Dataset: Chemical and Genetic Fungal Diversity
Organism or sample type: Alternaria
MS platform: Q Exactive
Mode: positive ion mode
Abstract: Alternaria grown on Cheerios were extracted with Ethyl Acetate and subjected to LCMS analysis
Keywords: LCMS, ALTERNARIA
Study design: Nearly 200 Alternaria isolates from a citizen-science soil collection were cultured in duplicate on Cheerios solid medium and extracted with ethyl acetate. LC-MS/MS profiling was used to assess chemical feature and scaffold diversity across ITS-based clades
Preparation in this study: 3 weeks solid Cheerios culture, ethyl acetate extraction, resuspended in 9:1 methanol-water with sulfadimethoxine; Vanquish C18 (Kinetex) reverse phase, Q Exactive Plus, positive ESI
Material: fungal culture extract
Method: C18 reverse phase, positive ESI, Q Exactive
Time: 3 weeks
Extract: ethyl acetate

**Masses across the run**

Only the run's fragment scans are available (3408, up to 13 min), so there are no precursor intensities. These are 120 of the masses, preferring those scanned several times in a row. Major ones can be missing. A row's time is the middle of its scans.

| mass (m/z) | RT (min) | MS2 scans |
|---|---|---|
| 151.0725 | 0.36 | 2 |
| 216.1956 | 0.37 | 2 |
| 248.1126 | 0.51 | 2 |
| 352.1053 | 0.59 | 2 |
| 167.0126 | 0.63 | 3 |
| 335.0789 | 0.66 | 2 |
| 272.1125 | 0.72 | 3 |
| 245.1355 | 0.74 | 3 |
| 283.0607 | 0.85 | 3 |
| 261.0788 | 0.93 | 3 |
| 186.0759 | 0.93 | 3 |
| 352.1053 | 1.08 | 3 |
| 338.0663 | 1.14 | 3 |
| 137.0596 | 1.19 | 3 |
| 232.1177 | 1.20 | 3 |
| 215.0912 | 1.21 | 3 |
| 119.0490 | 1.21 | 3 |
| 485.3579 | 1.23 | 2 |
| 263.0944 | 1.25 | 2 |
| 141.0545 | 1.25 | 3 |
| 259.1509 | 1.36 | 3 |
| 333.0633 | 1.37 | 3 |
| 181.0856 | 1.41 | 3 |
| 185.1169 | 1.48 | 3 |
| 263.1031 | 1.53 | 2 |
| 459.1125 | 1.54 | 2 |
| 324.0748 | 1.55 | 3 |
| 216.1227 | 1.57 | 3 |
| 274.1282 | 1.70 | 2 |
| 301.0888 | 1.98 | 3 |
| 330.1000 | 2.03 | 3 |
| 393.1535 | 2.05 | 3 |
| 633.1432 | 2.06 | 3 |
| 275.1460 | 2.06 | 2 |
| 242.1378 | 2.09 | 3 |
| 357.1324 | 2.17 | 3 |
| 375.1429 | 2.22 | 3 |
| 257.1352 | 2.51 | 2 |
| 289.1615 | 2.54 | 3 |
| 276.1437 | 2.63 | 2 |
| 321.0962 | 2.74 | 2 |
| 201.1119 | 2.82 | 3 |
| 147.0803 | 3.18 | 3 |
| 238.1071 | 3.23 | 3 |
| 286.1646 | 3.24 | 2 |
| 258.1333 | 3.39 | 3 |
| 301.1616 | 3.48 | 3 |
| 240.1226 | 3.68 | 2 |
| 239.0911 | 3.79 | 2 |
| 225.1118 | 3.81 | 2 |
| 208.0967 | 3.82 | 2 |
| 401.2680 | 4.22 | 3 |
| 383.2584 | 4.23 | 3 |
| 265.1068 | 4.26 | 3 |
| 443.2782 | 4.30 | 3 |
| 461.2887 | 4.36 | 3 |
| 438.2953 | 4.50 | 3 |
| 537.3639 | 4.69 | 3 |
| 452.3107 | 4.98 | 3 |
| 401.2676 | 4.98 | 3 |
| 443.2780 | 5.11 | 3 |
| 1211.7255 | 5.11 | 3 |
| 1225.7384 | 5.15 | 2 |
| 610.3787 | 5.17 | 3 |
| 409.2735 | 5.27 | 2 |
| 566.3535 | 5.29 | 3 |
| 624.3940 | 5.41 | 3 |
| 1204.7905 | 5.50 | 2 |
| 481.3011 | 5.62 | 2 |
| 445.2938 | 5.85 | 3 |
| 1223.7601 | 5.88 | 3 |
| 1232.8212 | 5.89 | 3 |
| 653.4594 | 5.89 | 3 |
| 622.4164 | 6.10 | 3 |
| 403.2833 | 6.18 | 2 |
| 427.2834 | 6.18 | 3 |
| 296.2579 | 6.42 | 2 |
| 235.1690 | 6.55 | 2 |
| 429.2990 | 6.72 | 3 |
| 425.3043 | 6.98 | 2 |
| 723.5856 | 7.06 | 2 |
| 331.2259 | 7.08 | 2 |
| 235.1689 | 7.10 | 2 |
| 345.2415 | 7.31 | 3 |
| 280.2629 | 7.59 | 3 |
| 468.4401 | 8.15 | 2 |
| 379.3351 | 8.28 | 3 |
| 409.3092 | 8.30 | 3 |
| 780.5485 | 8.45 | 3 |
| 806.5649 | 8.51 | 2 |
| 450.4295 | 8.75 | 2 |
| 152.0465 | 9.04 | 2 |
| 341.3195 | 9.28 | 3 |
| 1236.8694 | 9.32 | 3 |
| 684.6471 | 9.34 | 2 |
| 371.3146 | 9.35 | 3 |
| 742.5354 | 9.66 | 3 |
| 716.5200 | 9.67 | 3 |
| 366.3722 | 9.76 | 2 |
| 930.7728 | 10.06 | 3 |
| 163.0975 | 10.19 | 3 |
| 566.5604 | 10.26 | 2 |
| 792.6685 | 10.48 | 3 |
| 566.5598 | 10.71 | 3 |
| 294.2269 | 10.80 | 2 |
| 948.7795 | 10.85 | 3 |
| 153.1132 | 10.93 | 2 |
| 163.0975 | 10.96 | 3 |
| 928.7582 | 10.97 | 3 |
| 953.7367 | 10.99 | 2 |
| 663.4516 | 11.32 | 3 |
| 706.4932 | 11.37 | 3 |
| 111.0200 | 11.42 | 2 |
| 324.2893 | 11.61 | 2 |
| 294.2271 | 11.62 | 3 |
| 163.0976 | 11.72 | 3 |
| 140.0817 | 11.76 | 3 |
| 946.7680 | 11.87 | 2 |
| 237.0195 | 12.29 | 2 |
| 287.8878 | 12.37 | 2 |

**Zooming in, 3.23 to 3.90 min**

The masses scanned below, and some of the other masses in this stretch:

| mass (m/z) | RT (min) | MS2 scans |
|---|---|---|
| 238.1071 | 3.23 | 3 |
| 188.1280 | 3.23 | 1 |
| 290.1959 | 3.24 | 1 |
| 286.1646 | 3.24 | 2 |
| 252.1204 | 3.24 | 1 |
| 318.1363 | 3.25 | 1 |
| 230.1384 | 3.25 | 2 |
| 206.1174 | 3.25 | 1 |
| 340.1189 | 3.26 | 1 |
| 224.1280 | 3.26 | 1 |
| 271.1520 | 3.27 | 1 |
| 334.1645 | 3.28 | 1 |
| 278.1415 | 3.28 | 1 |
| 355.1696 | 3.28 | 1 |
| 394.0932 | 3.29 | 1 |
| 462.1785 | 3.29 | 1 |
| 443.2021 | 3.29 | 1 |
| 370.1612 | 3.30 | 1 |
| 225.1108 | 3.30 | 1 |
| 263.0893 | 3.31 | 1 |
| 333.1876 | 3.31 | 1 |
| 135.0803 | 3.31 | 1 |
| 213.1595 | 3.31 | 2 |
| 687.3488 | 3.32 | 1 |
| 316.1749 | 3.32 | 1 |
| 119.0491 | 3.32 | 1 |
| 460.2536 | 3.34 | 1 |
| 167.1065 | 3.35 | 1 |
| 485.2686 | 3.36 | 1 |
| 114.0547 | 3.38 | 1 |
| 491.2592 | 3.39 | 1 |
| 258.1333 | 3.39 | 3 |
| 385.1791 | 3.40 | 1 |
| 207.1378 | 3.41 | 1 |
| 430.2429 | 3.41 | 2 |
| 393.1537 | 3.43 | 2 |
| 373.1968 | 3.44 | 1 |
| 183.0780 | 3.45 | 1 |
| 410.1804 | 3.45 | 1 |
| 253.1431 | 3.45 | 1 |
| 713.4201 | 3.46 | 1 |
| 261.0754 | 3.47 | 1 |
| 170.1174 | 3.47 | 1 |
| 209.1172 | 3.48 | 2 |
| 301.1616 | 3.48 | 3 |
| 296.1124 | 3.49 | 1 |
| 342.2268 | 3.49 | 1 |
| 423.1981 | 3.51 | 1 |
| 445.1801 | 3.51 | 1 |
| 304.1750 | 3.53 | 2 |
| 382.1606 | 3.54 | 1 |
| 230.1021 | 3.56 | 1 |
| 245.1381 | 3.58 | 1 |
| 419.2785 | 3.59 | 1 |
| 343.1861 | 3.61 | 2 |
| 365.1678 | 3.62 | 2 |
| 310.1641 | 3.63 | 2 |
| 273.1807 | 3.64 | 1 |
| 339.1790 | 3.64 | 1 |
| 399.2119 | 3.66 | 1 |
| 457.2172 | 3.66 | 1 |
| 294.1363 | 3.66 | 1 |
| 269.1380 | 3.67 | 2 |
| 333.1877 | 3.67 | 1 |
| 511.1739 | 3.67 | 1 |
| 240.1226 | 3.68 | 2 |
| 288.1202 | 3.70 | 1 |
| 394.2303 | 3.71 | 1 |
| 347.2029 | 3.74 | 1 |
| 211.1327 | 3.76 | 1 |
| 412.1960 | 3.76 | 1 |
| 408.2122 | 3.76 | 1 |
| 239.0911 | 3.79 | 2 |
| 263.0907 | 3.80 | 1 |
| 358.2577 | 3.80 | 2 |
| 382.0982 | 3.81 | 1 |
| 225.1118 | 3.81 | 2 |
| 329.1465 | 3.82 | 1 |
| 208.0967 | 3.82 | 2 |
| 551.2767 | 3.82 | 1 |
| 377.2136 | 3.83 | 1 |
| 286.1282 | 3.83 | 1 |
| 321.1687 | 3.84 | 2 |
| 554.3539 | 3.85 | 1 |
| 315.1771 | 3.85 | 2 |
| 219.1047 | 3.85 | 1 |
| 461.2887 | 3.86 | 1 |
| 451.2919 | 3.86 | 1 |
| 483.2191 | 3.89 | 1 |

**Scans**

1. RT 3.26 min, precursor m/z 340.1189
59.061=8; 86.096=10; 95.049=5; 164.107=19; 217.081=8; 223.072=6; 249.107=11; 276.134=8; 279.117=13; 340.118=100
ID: Low-mass fragments fit 95.049 C6H7O+, 86.096 C5H12N+, 59.061 C2H7N2+. No confident formula. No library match.

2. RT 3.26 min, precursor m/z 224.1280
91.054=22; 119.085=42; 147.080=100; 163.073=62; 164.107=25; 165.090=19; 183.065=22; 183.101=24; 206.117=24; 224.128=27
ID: Ion formula C12H18NO3+; adduct and structure open.
Peak assignments:
91.054: C7H7+
119.085: C9H11+
147.080: C10H11O+
164.107: C10H14NO+
165.090: C10H13O2+
183.101: C10H15O3+
206.117: C12H16NO2+
224.128: C12H18NO3+ (precursor)

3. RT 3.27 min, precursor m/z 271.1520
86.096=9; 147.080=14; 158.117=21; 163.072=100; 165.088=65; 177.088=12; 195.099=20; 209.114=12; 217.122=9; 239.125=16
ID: Ion formula C12H24NaO5+; adduct and structure open. This ion alone may not settle the call.
Peak assignments:
147.080: C10H11O+
165.088: C8H14NaO2+
195.099: C9H16NaO3+
209.114: C10H18NaO3+
239.125: C11H20NaO4+

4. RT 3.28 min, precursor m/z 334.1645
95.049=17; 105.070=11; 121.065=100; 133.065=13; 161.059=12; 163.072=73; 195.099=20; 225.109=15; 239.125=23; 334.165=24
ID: Ion formula probably C18H24NO5+.
Peak assignments:
95.049: C6H7O+
105.070: C8H9+
121.065: C8H9O+
133.065: C9H9O+
161.059: C10H9O2+
334.165: C18H24NO5+ (precursor)

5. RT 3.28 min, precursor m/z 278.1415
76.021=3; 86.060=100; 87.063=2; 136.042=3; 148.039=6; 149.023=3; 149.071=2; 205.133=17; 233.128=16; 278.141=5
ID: Low-mass fragments fit 86.060 C4H8NO+. Ranked ion formulas (unconfirmed): C12H24NO4S+ 0.28. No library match.

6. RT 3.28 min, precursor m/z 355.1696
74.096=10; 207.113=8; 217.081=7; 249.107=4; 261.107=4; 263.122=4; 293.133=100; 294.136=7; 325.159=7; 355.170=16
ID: Ion formula probably C12H24N6NaO5+.
Structure candidates for C12H24N6O5 [M+Na]+, most likely first:
COCN(COC)c1nc(NCO)nc(N(COC)COC)n1, p=0.20
COCNc1nc(N(CO)COC)nc(N(COC)COC)n1, p=0.15
not listed, p=0.65
Peak assignments:
74.096: C4H12N+
249.107: C8H14N6NaO2+
263.122: C9H16N6NaO2+
293.133: C10H18N6NaO3+
325.159: C11H22N6NaO4+
355.170: C12H24N6NaO5+ (precursor)

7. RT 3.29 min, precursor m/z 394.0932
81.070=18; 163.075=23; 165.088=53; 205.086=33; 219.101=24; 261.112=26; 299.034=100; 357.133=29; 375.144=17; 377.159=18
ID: C15H22Cl2N3O5+; most likely C15H18Cl2N2O5 as [M+NH4]+. No structure assigned. A better scan would help confirm this.
Structure candidates for C15H18Cl2N2O5 [M+NH4]+, most likely first:
CC(=O)Nc1ccc(C(O)C(COC(C)=O)NC(=O)C(Cl)Cl)cc1 (in silico), p=0.14
not listed, p=0.86
Peak assignments:
81.070: C6H9+
163.075: C10H11O2+
205.086: C12H13O3+
219.101: C13H15O3+
299.034: C13H13Cl2N2O2+

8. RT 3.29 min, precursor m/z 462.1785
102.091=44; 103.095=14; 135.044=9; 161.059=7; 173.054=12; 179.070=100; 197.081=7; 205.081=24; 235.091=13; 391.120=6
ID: Low-mass fragments fit 102.091 C5H12NO+. No confident formula. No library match.

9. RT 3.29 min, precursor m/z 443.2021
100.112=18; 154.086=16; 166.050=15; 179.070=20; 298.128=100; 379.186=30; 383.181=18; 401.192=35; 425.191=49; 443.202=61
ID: C20H31N2O9+; most likely C20H30N2O9 as [M+H]+. No structure assigned. Class: Carboxylic acids and derivatives.
Peak assignments:
100.112: C6H14N+
154.086: C8H12NO2+
166.050: C8H8NO3+
179.070: C10H11O3+
298.128: C14H20NO6+
379.186: C19H27N2O6+
383.181: C18H27N2O7+
401.192: C18H29N2O8+
425.191: C20H29N2O8+
443.202: C20H31N2O9+ (precursor)

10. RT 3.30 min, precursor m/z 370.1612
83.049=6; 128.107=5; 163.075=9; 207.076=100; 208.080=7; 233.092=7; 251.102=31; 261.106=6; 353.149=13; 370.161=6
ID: Ion formula probably C19H25NNaO5+. This ion alone may not settle the call.

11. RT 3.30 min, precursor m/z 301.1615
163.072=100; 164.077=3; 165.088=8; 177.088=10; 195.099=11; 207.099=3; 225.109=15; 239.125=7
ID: C11H21N6O4+; most likely C11H20N6O4 as [M+H]+. No structure assigned.
Structure candidates, most likely first:
COCNc1nc(N(CO)COC)nc(N(CO)COC)n1 as [M+H-H2O]+, p=0.18
COCNc1nc(NC(C)=O)nc(N(COC)COC)n1 as [M+H]+, p=0.07
COCN(CO)c1nc(NCO)nc(N(COC)COC)n1 as [M+H-H2O]+, p=0.06
COCNc1nc(N(C)COC)nc(N(C=O)COC)n1 as [M+H]+, p=0.04
not listed, p=0.65
Peak assignments:
163.072: C6H7N6+
165.088: C6H9N6+
195.099: C7H11N6O+
225.109: C8H13N6O2+
239.125: C9H15N6O2+

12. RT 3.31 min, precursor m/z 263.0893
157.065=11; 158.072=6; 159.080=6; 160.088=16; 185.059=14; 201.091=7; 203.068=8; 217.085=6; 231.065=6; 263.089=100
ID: Mass differences fit C2H4O2 to 203.068. No confident formula. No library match.

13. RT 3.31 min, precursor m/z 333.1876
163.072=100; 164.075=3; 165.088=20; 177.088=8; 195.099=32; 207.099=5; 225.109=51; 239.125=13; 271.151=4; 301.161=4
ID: C12H25N6O5+; most likely C12H24N6O5 as [M+H]+. No structure assigned.
Structure candidates for C12H24N6O5 [M+H]+, most likely first:
COCN(COC)c1nc(NCO)nc(N(COC)COC)n1, p=0.47
COCNc1nc(N(CO)COC)nc(N(COC)COC)n1, p=0.30
not listed, p=0.23
Peak assignments:
163.072: C6H7N6+
165.088: C6H9N6+
177.088: C7H9N6+
239.125: C9H15N6O2+
271.151: C10H19N6O3+
301.161: C11H21N6O4+

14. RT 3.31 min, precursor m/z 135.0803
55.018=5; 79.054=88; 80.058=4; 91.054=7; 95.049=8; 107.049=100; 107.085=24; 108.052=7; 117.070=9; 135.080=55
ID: Ion formula C9H11O+; adduct and structure open.
Peak assignments:
55.018: C3H3O+
79.054: C6H7+
91.054: C7H7+
95.049: C6H7O+
107.049: C7H7O+
107.085: C8H11+
117.070: C9H9+
135.080: C9H11O+ (precursor)

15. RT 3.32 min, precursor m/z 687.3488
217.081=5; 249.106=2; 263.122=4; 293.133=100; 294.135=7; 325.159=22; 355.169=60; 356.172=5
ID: Comes out with scan 13, and together they fit one molecule, C12H24N6O5, as [M+H]+ there and [2M+Na]+ here. The ion is then C24H48N12NaO10+.

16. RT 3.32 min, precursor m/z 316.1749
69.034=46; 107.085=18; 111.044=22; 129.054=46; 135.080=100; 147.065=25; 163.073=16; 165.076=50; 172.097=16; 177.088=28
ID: C15H26NO6+; most likely C15H22O6 as [M+NH4]+. No structure assigned.
Peak assignments:
69.034: C4H5O+
107.085: C8H11+
111.044: C6H7O2+
129.054: C6H9O3+
135.080: C9H11O+
147.065: C6H11O4+
165.076: C6H13O5+
172.097: C8H14NO3+

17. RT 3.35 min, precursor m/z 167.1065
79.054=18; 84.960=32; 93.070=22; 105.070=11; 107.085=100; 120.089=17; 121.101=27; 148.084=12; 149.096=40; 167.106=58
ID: Ion formula C10H15O2+; adduct and structure open.
Peak assignments:
79.054: C6H7+
93.070: C7H9+
105.070: C8H9+
107.085: C8H11+
121.101: C9H13+
149.096: C10H13O+
167.106: C10H15O2+ (precursor)

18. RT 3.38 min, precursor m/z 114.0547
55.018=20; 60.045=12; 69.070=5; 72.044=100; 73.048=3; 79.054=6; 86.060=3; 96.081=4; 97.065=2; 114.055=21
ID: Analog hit: 5,6-Dihydrouracil | O=C1CCNC(=O)N1 | [M+H]+ | delta -0.9952 | +CH -N. Likely C5H7NO2, observed as [M+H]+. The link is tentative.
Peak assignments:
55.018: C3H3O+
60.045: C2H6NO+
72.044: C3H6NO+
86.060: C4H8NO+
114.055: C5H8NO2+ (precursor)

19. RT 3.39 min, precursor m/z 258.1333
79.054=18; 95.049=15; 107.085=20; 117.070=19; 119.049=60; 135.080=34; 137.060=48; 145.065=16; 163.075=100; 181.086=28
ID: Ion formula C12H20NO5+; adduct and structure open.
Peak assignments:
79.054: C6H7+
95.049: C6H7O+
107.085: C8H11+
117.070: C9H9+
119.049: C8H7O+
135.080: C9H11O+
137.060: C8H9O2+
145.065: C10H9O+
163.075: C10H11O2+
181.086: C10H13O3+

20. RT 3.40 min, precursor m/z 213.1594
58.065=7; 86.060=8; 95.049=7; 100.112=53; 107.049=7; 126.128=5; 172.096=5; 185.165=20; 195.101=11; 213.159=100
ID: C11H21N2O2+; most likely C11H20N2O2 as [M+H]+. No structure assigned.
Peak assignments:
58.065: C3H8N+
86.060: C4H8NO+
95.049: C6H7O+
100.112: C6H14N+
107.049: C7H7O+
126.128: C8H16N+
185.165: C10H21N2O+
213.159: C11H21N2O2+ (precursor)

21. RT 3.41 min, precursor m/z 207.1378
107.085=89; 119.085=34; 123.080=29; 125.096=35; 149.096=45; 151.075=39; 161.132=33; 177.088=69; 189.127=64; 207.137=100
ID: Ion formula C13H19O2+; adduct and structure open.
Peak assignments:
107.085: C8H11+
119.085: C9H11+
123.080: C8H11O+
125.096: C8H13O+
149.096: C10H13O+
151.075: C9H11O2+
161.132: C12H17+
189.127: C13H17O+
207.137: C13H19O2+ (precursor)

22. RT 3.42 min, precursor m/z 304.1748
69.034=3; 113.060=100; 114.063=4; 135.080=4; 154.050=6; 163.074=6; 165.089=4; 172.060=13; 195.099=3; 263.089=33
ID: Ion formula C14H26NO6+; adduct and structure open. Class: Carboxylic acids and derivatives.
Peak assignments:
113.060: C6H9O2+
154.050: C7H8NO3+
172.060: C7H10NO4+

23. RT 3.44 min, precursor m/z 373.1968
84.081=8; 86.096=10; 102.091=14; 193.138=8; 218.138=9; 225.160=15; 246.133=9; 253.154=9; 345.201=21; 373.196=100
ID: Ion formula C17H29N2O7+; adduct and structure open.
Peak assignments:
84.081: C5H10N+
86.096: C5H12N+
102.091: C5H12NO+
218.138: C10H20NO4+
225.160: C12H21N2O2+
246.133: C11H20NO5+
253.154: C13H21N2O3+
345.201: C16H29N2O6+
373.196: C17H29N2O7+ (precursor)

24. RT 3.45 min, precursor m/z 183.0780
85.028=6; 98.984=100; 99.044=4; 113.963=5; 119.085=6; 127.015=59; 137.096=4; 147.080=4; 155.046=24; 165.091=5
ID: [M+H]+ of C6H15O4P: Triethyl phosphate, CCOP(=O)(OCC)OCC.
Structure candidates for C6H15O4P [M+H]+, most likely first:
Triethyl phosphate, CCOP(=O)(OCC)OCC, p=0.95
not listed, p=0.05
Peak assignments:
98.984: H4O4P+
127.015: C2H8O4P+
155.046: C4H12O4P+

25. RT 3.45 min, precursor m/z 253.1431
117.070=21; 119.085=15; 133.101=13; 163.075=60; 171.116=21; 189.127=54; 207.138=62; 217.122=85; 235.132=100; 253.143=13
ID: C14H21O4+; most likely C14H20O4 as [M+H]+. No structure assigned.
Peak assignments:
117.070: C9H9+
119.085: C9H11+
133.101: C10H13+
163.075: C10H11O2+
171.116: C13H15+
189.127: C13H17O+
207.138: C13H19O2+
217.122: C14H17O2+
235.132: C14H19O3+
253.143: C14H21O4+ (precursor)

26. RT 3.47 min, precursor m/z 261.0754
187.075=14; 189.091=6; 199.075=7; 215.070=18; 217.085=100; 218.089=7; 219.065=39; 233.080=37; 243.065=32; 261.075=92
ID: Ion formula C14H13O5+; adduct and structure open.
Peak assignments:
187.075: C12H11O2+
189.091: C12H13O2+
199.075: C13H11O2+
215.070: C13H11O3+
217.085: C13H13O3+
219.065: C12H11O4+
233.080: C13H13O4+
243.065: C14H11O4+
261.075: C14H13O5+ (precursor)

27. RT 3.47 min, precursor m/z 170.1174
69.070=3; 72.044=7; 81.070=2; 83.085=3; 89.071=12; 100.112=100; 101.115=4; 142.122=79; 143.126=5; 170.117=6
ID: Ion formula C9H16NO2+; adduct and structure open.
Peak assignments:
72.044: C3H6NO+
100.112: C6H14N+
142.122: C8H16NO+
170.117: C9H16NO2+ (precursor)

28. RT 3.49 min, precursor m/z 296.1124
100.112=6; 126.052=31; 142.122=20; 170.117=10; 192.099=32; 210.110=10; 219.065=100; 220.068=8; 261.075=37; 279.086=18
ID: Ion formula C14H18NO6+; adduct and structure open.
Peak assignments:
219.065: C12H11O4+
261.075: C14H13O5+
279.086: C14H15O6+

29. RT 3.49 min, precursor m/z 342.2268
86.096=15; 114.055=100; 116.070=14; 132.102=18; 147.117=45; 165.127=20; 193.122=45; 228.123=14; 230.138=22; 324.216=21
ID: C18H32NO5+; most likely C18H31NO5 as [M+H]+. No structure assigned.
Peak assignments:
86.096: C5H12N+
114.055: C5H8NO2+
116.070: C5H10NO2+
132.102: C6H14NO2+
147.117: C11H15+
165.127: C11H17O+
193.122: C12H17O2+
228.123: C11H18NO4+
230.138: C11H20NO4+
324.216: C18H30NO4+

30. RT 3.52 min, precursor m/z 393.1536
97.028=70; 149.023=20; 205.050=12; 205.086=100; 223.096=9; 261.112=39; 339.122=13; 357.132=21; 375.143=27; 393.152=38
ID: C20H25O8+; most likely C20H24O8 as [M+H]+. No structure assigned.
Peak assignments:
97.028: C5H5O2+
149.023: C8H5O3+
205.086: C12H13O3+
223.096: C12H15O4+
261.112: C15H17O4+
339.122: C20H19O5+
357.132: C20H21O6+
375.143: C20H23O7+
393.152: C20H25O8+ (precursor)

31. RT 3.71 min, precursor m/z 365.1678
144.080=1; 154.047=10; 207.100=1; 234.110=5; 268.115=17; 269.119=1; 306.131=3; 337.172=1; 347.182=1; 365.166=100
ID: C16H26N2NaO6+; most likely C16H26N2O6 as [M+Na]+. No structure assigned. Class: Carboxylic acids and derivatives.
Peak assignments:
144.080: C10H10N+
154.047: C5H9NNaO3+
207.100: C12H15O3+
234.110: C11H17NNaO3+
268.115: C11H19NNaO5+
306.131: C14H21NNaO5+
337.172: C15H26N2NaO5+
365.166: C16H26N2NaO6+ (precursor)

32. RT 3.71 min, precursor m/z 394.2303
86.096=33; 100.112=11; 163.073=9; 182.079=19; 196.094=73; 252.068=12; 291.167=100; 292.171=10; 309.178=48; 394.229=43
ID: C18H33N3NaO5+; most likely C18H33N3O5 as [M+Na]+. No structure assigned. Class: Carboxylic acids and derivatives.
Peak assignments:
86.096: C5H12N+
100.112: C6H14N+
163.073: C8H12NaO2+
182.079: C7H13NNaO3+
196.094: C8H15NNaO3+
291.167: C14H24N2NaO3+
309.178: C14H26N2NaO4+
394.229: C18H33N3NaO5+ (precursor)

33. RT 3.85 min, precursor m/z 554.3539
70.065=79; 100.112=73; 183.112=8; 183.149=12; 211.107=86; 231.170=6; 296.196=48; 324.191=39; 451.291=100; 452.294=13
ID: Ion formula probably C27H48N5O7+.
Peak assignments:
70.065: C4H8N+
100.112: C6H14N+
183.112: C9H15N2O2+
183.149: C10H19N2O+
211.107: C10H15N2O3+
231.170: C11H23N2O3+
296.196: C15H26N3O3+
324.191: C16H26N3O4+
451.291: C23H39N4O5+

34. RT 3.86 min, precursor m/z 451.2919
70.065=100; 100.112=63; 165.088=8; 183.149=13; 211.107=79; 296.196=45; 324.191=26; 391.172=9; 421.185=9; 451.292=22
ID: Low-mass fragments fit 100.112 C6H14N+, 70.065 C4H8N+. No confident formula. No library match.

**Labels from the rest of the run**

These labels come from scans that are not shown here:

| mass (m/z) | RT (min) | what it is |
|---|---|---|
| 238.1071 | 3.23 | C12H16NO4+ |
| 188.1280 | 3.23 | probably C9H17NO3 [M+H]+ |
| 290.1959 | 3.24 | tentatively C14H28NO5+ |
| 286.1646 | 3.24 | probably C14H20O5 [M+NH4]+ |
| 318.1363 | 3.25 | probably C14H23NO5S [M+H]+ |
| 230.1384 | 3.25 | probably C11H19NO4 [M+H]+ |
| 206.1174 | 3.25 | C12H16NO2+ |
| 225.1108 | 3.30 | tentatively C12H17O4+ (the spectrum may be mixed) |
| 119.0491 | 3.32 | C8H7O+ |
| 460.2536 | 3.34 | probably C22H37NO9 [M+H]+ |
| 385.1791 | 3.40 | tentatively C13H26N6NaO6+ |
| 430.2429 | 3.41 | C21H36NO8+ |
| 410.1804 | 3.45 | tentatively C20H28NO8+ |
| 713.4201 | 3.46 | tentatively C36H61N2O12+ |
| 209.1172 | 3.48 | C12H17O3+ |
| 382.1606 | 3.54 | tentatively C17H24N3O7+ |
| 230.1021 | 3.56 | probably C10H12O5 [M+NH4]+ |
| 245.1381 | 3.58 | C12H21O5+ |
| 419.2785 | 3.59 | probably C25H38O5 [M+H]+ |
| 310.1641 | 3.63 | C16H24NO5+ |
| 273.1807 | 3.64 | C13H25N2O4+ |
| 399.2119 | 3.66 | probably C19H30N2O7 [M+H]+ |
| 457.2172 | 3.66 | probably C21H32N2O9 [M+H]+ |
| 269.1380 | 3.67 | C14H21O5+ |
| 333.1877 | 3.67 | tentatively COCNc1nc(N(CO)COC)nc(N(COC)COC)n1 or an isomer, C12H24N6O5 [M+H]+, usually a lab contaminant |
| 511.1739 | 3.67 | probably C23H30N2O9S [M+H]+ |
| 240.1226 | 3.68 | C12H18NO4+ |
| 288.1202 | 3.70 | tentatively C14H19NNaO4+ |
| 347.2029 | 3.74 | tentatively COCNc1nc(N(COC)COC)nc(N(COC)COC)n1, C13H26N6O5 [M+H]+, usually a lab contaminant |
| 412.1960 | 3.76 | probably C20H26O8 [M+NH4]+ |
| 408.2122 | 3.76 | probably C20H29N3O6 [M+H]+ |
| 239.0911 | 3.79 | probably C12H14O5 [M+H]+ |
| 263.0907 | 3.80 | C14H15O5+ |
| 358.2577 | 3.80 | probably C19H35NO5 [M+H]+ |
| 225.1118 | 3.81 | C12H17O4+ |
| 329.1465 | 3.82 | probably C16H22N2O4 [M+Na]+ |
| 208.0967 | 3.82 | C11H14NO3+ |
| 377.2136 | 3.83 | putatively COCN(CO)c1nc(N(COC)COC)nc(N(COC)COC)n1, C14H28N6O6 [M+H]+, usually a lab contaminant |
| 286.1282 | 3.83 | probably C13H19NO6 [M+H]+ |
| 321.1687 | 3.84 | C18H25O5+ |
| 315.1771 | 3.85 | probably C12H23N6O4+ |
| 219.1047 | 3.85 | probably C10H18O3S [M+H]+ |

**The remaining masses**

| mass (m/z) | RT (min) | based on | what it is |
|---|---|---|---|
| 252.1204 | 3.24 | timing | probably [M+Na]+ of the molecule that gives 230.1384 (C11H19NO4) |
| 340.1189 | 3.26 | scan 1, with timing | probably [M+Na]+ of the molecule that gives 318.1363 (C14H23NO5S) |
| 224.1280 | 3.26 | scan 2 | C12H18NO3+ |
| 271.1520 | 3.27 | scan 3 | probably C12H24NaO5+ |
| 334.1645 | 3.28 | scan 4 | tentatively C18H24NO5+ |
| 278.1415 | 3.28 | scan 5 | no label |
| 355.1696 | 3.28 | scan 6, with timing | probably [M+Na]+ of the molecule that gives 333.1876 (C12H24N6O5) |
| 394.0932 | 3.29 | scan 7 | probably C15H18Cl2N2O5 [M+NH4]+ |
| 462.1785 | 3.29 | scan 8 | no label |
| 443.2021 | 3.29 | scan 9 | probably C20H30N2O9 [M+H]+ |
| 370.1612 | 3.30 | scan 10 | tentatively C19H25NNaO5+ |
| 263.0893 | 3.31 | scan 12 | no label |
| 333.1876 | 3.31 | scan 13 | probably C12H24N6O5 [M+H]+ |
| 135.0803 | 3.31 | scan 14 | C9H11O+ |
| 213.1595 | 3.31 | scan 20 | probably C11H20N2O2 [M+H]+ |
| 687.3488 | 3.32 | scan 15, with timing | probably [2M+Na]+ of the molecule that gives 333.1876 (C12H24N6O5) |
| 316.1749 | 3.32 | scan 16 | probably C15H22O6 [M+NH4]+ |
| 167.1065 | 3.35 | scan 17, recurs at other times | C10H15O2+ (perhaps background, or a peak's tail) |
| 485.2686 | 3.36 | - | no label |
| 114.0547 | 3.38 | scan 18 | probably C5H7NO2 [M+H]+ |
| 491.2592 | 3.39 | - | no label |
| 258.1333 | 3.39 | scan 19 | C12H20NO5+ |
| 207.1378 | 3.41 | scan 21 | C13H19O2+ |
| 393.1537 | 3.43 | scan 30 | probably C20H24O8 [M+H]+ |
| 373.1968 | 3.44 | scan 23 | C17H29N2O7+ |
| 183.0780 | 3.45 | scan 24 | Triethyl phosphate, C6H15O4P [M+H]+, usually a lab contaminant |
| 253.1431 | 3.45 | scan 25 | probably C14H20O4 [M+H]+ |
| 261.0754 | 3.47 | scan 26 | C14H13O5+ |
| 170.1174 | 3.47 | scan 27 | C9H16NO2+ |
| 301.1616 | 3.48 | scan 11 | probably C11H20N6O4 [M+H]+ |
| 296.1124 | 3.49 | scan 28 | C14H18NO6+ |
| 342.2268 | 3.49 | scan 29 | probably C18H31NO5 [M+H]+ |
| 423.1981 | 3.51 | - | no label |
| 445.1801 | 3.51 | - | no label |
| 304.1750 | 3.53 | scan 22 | C14H26NO6+ |
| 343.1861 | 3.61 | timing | probably [M+H]+ of the molecule that gives 365.1678 (C16H26N2O6) |
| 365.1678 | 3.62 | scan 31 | probably C16H26N2O6 [M+Na]+ |
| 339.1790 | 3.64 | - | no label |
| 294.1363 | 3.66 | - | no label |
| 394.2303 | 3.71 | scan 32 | probably C18H33N3O5 [M+Na]+ |
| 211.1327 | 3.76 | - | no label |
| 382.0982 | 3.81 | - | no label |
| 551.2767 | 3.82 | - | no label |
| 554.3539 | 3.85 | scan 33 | tentatively C27H48N5O7+ |
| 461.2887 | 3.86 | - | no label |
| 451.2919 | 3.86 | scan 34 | no label |
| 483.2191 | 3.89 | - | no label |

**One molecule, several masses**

- At 3.25 min, 2 masses probably come from one molecule, C14H23NO5S: 318.1363 [M+H]+ and 340.1189 [M+Na]+.
- At 3.25 min, 2 masses probably come from one molecule, C11H19NO4: 230.1384 [M+H]+ and 252.1204 [M+Na]+.
- At 3.31 min, 3 masses probably come from one molecule, C12H24N6O5: 333.1876 [M+H]+, 355.1696 [M+Na]+ and 687.3488 [2M+Na]+.
- At 3.62 min, 2 masses probably come from one molecule, C16H26N2O6: 365.1678 [M+Na]+ and 343.1861 [M+H]+.